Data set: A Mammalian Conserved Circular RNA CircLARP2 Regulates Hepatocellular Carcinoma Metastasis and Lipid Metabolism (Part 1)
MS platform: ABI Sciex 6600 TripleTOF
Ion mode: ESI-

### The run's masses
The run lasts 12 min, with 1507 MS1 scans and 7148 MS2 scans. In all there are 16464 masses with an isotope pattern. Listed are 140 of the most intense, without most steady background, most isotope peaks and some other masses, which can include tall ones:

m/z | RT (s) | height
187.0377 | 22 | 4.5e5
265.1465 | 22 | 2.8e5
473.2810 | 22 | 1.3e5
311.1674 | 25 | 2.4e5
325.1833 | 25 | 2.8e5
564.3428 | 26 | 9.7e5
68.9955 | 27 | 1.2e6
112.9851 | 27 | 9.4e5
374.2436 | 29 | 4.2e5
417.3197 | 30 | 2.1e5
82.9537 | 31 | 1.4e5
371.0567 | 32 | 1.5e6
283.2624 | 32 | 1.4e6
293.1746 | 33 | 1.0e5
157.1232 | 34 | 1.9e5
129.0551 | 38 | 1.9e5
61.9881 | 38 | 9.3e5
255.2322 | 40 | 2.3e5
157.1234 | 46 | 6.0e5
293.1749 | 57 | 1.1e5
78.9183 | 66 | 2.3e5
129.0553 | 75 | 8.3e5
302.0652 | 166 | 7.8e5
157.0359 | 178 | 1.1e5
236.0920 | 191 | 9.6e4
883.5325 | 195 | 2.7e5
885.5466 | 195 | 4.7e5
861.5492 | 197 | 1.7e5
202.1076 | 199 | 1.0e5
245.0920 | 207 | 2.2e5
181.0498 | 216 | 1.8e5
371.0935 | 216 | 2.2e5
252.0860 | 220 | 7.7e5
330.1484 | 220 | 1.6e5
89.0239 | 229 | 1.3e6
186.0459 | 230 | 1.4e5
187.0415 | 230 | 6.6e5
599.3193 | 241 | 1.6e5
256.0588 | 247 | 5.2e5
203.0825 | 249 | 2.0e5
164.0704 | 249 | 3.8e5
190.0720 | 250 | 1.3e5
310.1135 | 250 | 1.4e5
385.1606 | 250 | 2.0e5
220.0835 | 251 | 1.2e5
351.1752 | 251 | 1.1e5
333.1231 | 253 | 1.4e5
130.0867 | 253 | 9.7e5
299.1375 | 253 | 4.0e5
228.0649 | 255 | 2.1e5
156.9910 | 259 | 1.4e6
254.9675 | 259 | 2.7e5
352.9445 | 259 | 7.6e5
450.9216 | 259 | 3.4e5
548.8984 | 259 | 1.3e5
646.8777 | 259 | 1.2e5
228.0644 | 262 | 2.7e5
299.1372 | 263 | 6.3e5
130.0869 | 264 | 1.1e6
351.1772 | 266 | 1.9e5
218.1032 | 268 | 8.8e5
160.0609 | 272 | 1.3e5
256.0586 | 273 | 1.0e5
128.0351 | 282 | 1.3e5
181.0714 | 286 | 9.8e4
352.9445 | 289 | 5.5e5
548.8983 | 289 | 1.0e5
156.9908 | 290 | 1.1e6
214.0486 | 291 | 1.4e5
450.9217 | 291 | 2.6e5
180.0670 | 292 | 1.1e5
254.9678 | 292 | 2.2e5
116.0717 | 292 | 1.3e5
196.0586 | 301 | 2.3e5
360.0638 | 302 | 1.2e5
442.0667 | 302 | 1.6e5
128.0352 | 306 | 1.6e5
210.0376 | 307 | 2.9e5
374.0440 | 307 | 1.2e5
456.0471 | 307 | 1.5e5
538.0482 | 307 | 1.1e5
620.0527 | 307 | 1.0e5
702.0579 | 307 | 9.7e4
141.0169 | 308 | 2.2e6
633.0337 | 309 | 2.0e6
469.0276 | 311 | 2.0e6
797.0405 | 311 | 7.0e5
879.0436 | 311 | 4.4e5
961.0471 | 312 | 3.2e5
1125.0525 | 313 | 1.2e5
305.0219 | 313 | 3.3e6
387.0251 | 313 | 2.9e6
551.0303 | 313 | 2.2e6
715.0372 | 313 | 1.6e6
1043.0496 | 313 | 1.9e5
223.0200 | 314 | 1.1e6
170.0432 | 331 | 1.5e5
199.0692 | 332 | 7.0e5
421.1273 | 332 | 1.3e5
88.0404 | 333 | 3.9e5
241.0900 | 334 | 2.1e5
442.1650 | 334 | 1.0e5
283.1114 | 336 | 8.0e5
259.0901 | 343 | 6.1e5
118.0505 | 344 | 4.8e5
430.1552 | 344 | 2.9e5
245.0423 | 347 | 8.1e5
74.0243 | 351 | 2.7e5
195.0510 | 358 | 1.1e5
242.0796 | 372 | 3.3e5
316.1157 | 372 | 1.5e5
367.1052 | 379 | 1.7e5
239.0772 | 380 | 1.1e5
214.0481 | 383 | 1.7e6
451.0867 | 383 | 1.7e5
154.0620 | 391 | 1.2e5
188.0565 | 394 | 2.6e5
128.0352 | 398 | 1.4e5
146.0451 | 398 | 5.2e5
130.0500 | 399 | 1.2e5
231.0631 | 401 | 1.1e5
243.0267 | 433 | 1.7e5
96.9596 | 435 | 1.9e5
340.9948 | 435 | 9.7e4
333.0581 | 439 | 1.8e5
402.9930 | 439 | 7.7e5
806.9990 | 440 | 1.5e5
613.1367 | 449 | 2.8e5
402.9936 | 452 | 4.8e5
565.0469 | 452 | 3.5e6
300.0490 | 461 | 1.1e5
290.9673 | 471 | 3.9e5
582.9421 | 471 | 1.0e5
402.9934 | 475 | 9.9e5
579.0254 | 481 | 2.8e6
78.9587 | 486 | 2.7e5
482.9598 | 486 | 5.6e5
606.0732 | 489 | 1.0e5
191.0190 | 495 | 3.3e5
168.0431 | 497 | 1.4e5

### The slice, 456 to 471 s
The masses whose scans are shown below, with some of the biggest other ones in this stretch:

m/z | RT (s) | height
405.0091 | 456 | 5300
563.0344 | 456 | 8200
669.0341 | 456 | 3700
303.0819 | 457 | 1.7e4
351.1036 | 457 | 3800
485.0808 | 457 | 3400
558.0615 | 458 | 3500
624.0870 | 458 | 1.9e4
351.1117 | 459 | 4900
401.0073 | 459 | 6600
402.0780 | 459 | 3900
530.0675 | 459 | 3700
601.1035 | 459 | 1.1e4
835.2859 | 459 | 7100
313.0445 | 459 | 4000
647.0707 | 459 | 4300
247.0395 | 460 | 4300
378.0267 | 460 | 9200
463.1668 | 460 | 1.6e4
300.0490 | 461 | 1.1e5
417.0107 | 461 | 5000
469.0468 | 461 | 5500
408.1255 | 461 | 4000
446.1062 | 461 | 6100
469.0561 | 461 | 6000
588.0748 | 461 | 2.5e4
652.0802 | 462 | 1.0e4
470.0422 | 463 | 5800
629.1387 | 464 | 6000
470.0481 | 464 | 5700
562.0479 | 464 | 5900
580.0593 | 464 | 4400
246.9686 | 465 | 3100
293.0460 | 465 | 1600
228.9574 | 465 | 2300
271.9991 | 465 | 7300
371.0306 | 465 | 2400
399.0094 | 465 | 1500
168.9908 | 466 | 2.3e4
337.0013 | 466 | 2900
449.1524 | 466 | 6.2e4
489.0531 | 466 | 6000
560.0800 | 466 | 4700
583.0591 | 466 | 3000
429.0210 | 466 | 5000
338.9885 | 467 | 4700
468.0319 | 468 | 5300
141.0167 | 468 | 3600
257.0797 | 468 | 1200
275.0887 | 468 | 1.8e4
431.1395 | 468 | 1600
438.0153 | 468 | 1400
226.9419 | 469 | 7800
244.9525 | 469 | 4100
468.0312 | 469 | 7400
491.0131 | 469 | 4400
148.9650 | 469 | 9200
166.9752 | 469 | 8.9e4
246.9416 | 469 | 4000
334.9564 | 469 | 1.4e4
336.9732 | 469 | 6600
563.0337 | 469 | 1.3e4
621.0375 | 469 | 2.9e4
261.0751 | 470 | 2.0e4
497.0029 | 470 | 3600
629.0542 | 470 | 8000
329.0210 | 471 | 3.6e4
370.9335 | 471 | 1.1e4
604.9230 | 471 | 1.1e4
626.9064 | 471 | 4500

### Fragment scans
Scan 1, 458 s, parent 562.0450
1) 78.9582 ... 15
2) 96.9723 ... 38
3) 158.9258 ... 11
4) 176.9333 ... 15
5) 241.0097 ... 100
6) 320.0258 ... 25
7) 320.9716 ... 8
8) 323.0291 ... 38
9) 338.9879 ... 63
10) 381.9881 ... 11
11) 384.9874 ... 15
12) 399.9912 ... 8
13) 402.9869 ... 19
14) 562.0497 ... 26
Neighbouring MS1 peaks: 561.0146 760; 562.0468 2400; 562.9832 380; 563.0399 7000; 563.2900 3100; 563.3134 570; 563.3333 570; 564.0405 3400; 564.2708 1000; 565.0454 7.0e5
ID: Best ion formula, uncertain: C15H22N3O16P2-. Estimated probability 0.51.
Assigned peaks:
  562.0497 = C15H22N3O16P2- precursor
  78.9582 = O3P-

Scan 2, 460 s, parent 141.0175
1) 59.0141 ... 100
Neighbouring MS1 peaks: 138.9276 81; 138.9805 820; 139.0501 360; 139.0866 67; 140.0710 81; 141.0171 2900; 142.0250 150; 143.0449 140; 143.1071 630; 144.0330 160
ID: Best ion formula, uncertain: C4H4F3O2-. Estimated probability 0.54.
Chance of each structure for C4H5F3O2 [M-H]-:
  0.15 CCOC(=O)C(F)(F)F
  0.85 none of these
Assigned peaks:
  59.0141 = C2H3O2- (loss of C2HF3)

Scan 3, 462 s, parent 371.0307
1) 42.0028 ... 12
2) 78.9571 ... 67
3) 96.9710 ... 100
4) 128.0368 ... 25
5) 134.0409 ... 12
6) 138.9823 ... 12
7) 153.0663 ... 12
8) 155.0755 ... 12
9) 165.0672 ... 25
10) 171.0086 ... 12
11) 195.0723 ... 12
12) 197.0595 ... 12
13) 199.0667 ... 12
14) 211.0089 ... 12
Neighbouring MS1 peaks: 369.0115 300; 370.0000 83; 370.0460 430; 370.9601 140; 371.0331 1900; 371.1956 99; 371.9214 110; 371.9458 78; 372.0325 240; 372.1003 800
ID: Likely inorganic or metal-containing ion. This scan alone may not settle the call. Estimated probability 0.78.

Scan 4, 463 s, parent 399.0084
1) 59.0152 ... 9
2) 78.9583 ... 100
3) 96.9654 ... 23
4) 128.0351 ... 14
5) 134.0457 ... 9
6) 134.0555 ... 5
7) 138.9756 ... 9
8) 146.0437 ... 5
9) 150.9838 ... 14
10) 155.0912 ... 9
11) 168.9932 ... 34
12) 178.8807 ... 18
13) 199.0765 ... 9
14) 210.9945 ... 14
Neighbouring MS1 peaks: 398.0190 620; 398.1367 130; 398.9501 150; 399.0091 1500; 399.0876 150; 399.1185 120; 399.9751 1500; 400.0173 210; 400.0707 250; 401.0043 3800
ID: Best ion formula, uncertain: C8H17O14P2-. This ion alone may not settle the call. Estimated probability 0.63.
Assigned peaks:
  210.9945 = C5H9O5P2-
  78.9583 = O3P-
  59.0152 = C2H3O2-

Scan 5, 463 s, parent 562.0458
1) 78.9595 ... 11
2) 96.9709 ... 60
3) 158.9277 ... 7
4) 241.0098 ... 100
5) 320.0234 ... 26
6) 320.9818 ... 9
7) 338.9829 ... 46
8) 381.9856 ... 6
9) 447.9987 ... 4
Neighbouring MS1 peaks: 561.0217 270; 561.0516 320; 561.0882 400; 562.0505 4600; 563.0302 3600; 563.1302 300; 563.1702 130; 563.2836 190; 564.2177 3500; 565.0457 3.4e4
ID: Best ion formula, uncertain: C15H22N3O16P2-. Estimated probability 0.51.
Assigned peaks:
  381.9856 = C9H10N3O10P2-
  96.9709 = H2O4P-
  78.9595 = O3P-

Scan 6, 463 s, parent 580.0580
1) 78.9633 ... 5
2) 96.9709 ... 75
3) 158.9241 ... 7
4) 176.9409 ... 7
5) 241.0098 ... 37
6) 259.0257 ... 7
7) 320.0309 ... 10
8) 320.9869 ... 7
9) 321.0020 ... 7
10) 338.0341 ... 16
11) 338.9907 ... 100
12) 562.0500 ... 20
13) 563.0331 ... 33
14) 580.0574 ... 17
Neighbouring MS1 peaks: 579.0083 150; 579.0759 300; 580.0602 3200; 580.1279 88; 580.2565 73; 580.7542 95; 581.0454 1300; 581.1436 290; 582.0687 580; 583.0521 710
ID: Best ion formula, uncertain: C15H24N3O17P2-. Estimated probability 0.51.
Assigned peaks:
  580.0574 = C15H24N3O17P2- precursor
  563.0331 = C15H21N2O17P2- (loss of NH3)
  562.0500 = C15H22N3O16P2- (loss of H2O)
  96.9709 = H2O4P-

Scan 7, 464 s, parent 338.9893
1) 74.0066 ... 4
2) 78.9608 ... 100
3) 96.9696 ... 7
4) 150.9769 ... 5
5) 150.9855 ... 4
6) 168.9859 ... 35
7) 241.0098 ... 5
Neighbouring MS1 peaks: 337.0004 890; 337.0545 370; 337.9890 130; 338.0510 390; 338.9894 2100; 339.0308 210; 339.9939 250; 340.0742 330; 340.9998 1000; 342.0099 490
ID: The ion is C6H13O12P2-. This scan alone may not settle the call. Much of the strong signal is not assigned to this ion.

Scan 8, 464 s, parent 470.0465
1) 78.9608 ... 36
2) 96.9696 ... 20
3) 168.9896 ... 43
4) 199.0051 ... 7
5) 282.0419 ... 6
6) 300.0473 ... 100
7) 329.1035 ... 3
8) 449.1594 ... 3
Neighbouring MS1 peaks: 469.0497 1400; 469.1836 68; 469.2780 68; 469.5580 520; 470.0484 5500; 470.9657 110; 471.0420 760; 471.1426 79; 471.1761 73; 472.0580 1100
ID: Best ion formula, uncertain: C12H18N5O11P2-. This ion alone may not settle the call. Estimated probability 0.64.
Assigned peaks:
  96.9696 = H2O4P-

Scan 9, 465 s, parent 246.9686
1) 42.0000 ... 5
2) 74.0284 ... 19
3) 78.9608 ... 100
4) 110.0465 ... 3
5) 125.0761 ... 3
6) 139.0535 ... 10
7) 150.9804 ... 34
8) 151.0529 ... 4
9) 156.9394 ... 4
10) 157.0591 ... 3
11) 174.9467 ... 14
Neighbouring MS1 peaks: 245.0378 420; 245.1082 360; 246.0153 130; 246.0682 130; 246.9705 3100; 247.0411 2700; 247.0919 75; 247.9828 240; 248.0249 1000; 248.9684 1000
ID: Best ion formula, uncertain: C4H8O8PS-. Much of the strong signal is not assigned to this ion.

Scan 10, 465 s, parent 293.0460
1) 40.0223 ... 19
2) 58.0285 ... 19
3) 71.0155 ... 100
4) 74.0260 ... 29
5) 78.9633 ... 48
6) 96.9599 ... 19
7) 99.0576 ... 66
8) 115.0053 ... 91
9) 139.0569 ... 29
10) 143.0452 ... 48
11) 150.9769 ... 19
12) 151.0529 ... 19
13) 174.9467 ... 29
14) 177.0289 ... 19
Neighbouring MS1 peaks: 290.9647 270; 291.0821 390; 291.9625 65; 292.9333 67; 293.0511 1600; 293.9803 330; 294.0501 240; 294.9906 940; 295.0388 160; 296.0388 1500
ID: Ion C9H13N2O7S-, likely [M-H]- of C9H14N2O7S; structure open. Estimated probability 0.96. Likely class: Carboxylic acids and derivatives.
Chance of each structure for C9H14N2O7S [M-H]-:
  0.16 NC(CSC(CC(=O)O)C(=O)O)C(=O)NCC(=O)O (in silico)
  0.84 none of these
Assigned peaks:
  177.0289 = C8H5N2O3-
  143.0452 = C5H7N2O3-
  139.0569 = C8H11S-
  115.0053 = C4H3O4-
  99.0576 = C4H7N2O-
  96.9599 = HO4S-
  74.0260 = C2H4NO2-
  71.0155 = C3H3O2-
  58.0285 = C2H4NO-

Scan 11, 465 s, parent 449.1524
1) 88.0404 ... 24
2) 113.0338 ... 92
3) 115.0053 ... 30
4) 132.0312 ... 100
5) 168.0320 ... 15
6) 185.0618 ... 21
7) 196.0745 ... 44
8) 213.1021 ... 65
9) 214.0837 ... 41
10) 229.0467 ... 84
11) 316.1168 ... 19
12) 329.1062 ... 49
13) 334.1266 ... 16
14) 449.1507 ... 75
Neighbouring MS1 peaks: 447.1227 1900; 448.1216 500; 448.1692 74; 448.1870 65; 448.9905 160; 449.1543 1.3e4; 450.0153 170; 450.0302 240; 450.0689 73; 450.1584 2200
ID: Ion C16H25N4O11-, likely [M-H]- of C16H26N4O11; structure open. Estimated probability 0.98.
Chance of each structure for C16H26N4O11 [M-H]-:
  0.12 CC(=O)NC1C(NC(=O)CC(N)C(=O)NC(CC(=O)O)C(=O)O)OC(CO)C(O)C1O (in silico)
  0.88 none of these
Assigned peaks:
  449.1507 = C16H25N4O11- precursor
  334.1266 = C12H20N3O8-
  329.1062 = C11H21O11-
  316.1168 = C12H18N3O7-
  229.0467 = C8H9N2O6-
  214.0837 = C8H12N3O4-
  213.1021 = C13H13N2O-
  185.0618 = C12H9O2-
  132.0312 = C4H6NO4-
  115.0053 = C4H3O4-
  88.0404 = C3H6NO2-

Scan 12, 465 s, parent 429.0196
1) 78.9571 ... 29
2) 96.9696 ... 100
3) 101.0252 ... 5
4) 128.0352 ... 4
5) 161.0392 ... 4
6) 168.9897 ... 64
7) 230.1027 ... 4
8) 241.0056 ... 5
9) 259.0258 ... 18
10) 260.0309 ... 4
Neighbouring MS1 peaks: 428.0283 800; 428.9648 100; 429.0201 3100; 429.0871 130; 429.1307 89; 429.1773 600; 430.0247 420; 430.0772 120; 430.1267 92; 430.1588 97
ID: Ion C9H19O15P2-, likely [M-H]- of C9H20O15P2; structure open. Estimated probability 0.83. Likely class: Organooxygen compounds.
Chance of each structure for C9H20O15P2 [M-H]-:
  0.23 O=C(C(O)C(O)C(O)COP(=O)(O)O)C(O)C(O)C(O)COP(=O)(O)O (in silico)
  0.77 none of these
Assigned peaks:
  241.0056 = C6H11O6P2-
  168.9897 = C3H6O6P-
  101.0252 = C4H5O3-
  96.9696 = H2O4P-

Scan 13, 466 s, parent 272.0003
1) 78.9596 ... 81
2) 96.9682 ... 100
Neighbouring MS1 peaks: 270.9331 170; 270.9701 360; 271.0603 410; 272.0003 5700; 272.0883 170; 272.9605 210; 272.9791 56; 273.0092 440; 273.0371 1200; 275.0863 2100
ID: Likely inorganic or metal-containing ion. Estimated probability 0.80.

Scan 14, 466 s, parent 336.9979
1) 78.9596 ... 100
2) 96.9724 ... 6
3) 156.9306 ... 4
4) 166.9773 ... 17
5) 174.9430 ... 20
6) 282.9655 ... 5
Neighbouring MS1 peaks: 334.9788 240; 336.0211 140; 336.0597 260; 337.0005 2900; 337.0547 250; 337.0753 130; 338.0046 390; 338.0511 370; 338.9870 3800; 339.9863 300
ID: Likely inorganic or metal-containing ion. Estimated probability 0.80.

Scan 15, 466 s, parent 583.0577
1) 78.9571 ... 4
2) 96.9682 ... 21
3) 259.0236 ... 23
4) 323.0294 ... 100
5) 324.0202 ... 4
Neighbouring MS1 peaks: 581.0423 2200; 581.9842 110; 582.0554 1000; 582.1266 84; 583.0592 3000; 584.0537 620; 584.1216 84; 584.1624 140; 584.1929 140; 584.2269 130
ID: Best ion formula, uncertain: C15H25N2O18P2-. This ion alone may not settle the call. Estimated probability 0.52.
Assigned peaks:
  96.9682 = H2O4P-

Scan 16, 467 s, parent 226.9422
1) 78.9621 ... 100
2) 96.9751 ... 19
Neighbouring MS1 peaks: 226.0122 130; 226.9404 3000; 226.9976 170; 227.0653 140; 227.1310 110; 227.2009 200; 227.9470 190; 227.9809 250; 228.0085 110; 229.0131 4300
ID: Likely inorganic or metal-containing ion. This scan alone may not settle the call. Estimated probability 0.78.

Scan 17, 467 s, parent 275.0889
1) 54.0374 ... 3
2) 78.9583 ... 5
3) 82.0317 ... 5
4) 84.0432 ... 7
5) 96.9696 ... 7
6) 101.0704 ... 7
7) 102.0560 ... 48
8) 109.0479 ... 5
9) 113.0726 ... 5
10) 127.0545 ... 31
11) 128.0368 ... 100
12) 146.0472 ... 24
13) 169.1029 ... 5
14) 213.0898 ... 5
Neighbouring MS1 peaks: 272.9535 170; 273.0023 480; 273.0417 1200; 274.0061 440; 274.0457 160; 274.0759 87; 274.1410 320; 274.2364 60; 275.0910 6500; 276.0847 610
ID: The ion is C10H15N2O7-. Estimated probability 1.00. Likely class: Carboxylic acids and derivatives.
Assigned peaks:
  213.0898 = C9H13N2O4- (loss of CH2O3)
  146.0472 = C5H8NO4-
  128.0368 = C5H6NO3-
  113.0726 = C5H9N2O-
  102.0560 = C4H8NO2-
  101.0704 = C4H9N2O-

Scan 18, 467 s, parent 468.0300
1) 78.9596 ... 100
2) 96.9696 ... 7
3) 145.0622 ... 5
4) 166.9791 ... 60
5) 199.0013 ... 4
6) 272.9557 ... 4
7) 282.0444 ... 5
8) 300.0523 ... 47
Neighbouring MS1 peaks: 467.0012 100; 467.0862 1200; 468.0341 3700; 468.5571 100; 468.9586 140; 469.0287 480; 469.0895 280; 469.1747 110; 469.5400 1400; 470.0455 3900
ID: Likely inorganic or metal-containing ion. This scan alone may not settle the call. Estimated probability 0.78.

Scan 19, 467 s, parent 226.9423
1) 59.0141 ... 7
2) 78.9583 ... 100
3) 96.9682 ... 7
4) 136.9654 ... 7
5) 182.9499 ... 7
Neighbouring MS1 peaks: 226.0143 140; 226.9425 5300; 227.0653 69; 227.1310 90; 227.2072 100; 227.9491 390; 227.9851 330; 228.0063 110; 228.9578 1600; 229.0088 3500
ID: Likely inorganic or metal-containing ion. This scan alone may not settle the call. Estimated probability 0.78.

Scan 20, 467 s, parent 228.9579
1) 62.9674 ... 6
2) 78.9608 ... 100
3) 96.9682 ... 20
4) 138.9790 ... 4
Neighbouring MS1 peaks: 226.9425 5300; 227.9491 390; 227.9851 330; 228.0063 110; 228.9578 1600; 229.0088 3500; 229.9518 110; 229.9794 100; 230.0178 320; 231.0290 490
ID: Likely inorganic or metal-containing ion. Estimated probability 0.80. The spectrum may be mixed.

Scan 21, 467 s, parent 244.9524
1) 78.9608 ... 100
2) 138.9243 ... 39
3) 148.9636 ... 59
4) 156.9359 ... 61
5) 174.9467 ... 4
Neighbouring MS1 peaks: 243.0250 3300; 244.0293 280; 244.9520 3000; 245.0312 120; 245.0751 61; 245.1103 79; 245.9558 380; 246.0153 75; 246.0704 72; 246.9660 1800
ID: Likely inorganic or metal-containing ion. Estimated probability 0.80.

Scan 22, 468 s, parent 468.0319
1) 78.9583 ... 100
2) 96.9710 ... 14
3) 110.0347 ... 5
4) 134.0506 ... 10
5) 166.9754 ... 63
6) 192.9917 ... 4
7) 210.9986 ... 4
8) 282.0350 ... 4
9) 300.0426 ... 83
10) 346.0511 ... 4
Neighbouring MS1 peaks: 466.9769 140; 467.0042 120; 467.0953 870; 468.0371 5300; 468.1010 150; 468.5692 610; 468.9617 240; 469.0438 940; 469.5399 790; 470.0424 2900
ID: Likely inorganic or metal-containing ion. Estimated probability 0.80.

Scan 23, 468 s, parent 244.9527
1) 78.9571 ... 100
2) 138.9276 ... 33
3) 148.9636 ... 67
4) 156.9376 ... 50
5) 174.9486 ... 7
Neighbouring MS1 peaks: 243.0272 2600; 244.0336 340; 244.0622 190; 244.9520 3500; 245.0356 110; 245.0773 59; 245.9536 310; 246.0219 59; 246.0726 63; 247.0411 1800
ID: Likely inorganic or metal-containing ion. Estimated probability 0.80.

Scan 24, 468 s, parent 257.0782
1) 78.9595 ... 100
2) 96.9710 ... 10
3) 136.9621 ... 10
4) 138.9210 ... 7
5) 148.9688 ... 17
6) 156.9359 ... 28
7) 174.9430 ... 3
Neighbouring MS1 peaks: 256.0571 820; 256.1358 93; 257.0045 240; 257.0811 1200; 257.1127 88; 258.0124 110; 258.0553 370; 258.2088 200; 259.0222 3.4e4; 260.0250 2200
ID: The ion is C10H13N2O6-. This ion alone may not settle the call. Much of the strong signal is not assigned to this ion.

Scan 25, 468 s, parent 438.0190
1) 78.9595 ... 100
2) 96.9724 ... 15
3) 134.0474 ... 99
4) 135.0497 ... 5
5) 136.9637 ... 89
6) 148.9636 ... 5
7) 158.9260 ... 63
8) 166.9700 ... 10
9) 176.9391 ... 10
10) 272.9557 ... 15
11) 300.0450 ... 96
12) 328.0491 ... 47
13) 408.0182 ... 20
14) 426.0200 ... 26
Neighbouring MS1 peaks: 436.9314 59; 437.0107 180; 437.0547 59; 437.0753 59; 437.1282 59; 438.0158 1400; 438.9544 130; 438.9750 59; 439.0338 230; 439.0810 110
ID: Likely inorganic or metal-containing ion. This scan alone may not settle the call. Estimated probability 0.78.

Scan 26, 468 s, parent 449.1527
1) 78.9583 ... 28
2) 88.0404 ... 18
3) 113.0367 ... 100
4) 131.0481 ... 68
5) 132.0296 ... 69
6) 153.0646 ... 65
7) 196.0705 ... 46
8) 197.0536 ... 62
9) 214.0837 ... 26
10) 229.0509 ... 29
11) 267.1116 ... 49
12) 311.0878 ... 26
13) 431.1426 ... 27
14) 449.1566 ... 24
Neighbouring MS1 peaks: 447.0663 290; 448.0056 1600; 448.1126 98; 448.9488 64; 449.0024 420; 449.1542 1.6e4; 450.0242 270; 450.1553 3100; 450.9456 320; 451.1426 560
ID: Ion C16H25N4O11-, likely [M-H]- of C16H26N4O11; structure open. Estimated probability 0.86.
Assigned peaks:
  449.1566 = C16H25N4O11- precursor
  431.1426 = C16H23N4O10- (loss of H2O)
  311.0878 = C13H15N2O7-
  267.1116 = C11H15N4O4-
  214.0837 = C8H12N3O4-
  132.0296 = C4H6NO4-
  113.0367 = C4H5N2O2-
  88.0404 = C3H6NO2-

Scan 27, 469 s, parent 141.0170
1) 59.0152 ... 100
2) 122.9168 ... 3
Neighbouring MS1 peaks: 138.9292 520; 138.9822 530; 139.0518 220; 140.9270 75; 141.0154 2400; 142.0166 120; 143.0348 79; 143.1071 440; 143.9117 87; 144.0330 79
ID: Best ion formula, uncertain: CH5N2O6-. May be an in-source fragment. Much of the strong signal is not assigned to this ion.

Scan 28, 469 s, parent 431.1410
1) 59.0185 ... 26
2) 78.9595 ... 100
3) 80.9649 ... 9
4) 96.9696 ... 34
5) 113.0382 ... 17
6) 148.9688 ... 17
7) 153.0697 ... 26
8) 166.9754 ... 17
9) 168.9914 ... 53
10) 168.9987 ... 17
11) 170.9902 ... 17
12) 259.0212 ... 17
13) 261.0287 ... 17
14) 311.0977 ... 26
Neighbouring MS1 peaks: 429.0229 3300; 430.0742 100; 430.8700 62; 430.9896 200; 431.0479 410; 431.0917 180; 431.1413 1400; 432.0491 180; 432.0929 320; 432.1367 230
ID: Best ion formula, uncertain: C16H23N4O10-. This ion alone may not settle the call. Much of the strong signal is not assigned to this ion.

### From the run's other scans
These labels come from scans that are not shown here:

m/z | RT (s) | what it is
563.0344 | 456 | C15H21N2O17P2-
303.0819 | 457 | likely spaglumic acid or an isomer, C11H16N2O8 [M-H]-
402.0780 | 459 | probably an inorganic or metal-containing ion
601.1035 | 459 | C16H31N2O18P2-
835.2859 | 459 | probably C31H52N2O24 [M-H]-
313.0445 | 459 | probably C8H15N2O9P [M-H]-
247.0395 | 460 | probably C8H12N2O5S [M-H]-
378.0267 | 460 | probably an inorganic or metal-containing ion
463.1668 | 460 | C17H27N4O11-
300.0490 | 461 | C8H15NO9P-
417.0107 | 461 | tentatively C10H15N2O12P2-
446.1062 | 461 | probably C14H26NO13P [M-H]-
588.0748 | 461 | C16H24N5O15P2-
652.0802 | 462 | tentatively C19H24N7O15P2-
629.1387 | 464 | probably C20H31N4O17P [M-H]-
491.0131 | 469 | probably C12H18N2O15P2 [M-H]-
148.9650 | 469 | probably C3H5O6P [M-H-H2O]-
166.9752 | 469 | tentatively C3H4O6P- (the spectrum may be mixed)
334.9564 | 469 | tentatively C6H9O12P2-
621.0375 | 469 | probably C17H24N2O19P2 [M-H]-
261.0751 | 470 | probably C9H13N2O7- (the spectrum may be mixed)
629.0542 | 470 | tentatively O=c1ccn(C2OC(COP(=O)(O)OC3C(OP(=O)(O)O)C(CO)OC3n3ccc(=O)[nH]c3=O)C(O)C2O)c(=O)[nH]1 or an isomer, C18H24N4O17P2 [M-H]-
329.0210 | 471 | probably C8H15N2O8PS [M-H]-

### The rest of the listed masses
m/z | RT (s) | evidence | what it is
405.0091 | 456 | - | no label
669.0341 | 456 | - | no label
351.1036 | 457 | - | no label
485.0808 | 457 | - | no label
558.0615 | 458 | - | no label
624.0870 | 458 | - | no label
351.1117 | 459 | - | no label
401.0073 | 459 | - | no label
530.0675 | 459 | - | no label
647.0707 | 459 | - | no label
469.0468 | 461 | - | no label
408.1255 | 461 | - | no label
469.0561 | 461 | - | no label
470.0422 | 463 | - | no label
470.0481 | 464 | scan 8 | tentatively C12H18N5O11P2-
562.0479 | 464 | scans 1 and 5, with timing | C15H22N3O16P2-, probably an in-source fragment of the molecule that gives 580.0593 (tentatively C15H24N3O17P2-)
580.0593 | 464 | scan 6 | tentatively C15H24N3O17P2-
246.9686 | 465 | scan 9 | tentatively C4H8O8PS- (the spectrum may be mixed)
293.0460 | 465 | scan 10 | probably C9H14N2O7S [M-H]-
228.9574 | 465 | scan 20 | probably an inorganic or metal-containing ion
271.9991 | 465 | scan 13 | probably an inorganic or metal-containing ion
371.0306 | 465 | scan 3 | probably an inorganic or metal-containing ion
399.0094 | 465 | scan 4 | tentatively C8H17O14P2-
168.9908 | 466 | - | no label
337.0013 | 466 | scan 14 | probably an inorganic or metal-containing ion
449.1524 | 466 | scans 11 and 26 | probably C16H26N4O11 [M-H]-
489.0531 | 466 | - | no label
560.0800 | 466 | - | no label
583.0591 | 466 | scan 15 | tentatively C15H25N2O18P2-
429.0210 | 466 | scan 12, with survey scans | probably an isotope peak of 427.0237, and not the ion that its scan alone suggests
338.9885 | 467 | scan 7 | probably C6H13O12P2- (the spectrum may be mixed)
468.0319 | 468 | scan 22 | probably an inorganic or metal-containing ion
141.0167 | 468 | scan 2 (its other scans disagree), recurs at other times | tentatively C4H4F3O2- (perhaps background, or a peak's tail)
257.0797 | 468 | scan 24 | probably C10H13N2O6- (the spectrum may be mixed)
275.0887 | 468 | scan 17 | C10H15N2O7-
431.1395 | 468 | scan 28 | tentatively C16H23N4O10- (the spectrum may be mixed)
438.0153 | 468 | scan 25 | probably an inorganic or metal-containing ion
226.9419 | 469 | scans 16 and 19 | probably an inorganic or metal-containing ion
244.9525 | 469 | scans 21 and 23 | probably an inorganic or metal-containing ion
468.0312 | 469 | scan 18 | probably an inorganic or metal-containing ion
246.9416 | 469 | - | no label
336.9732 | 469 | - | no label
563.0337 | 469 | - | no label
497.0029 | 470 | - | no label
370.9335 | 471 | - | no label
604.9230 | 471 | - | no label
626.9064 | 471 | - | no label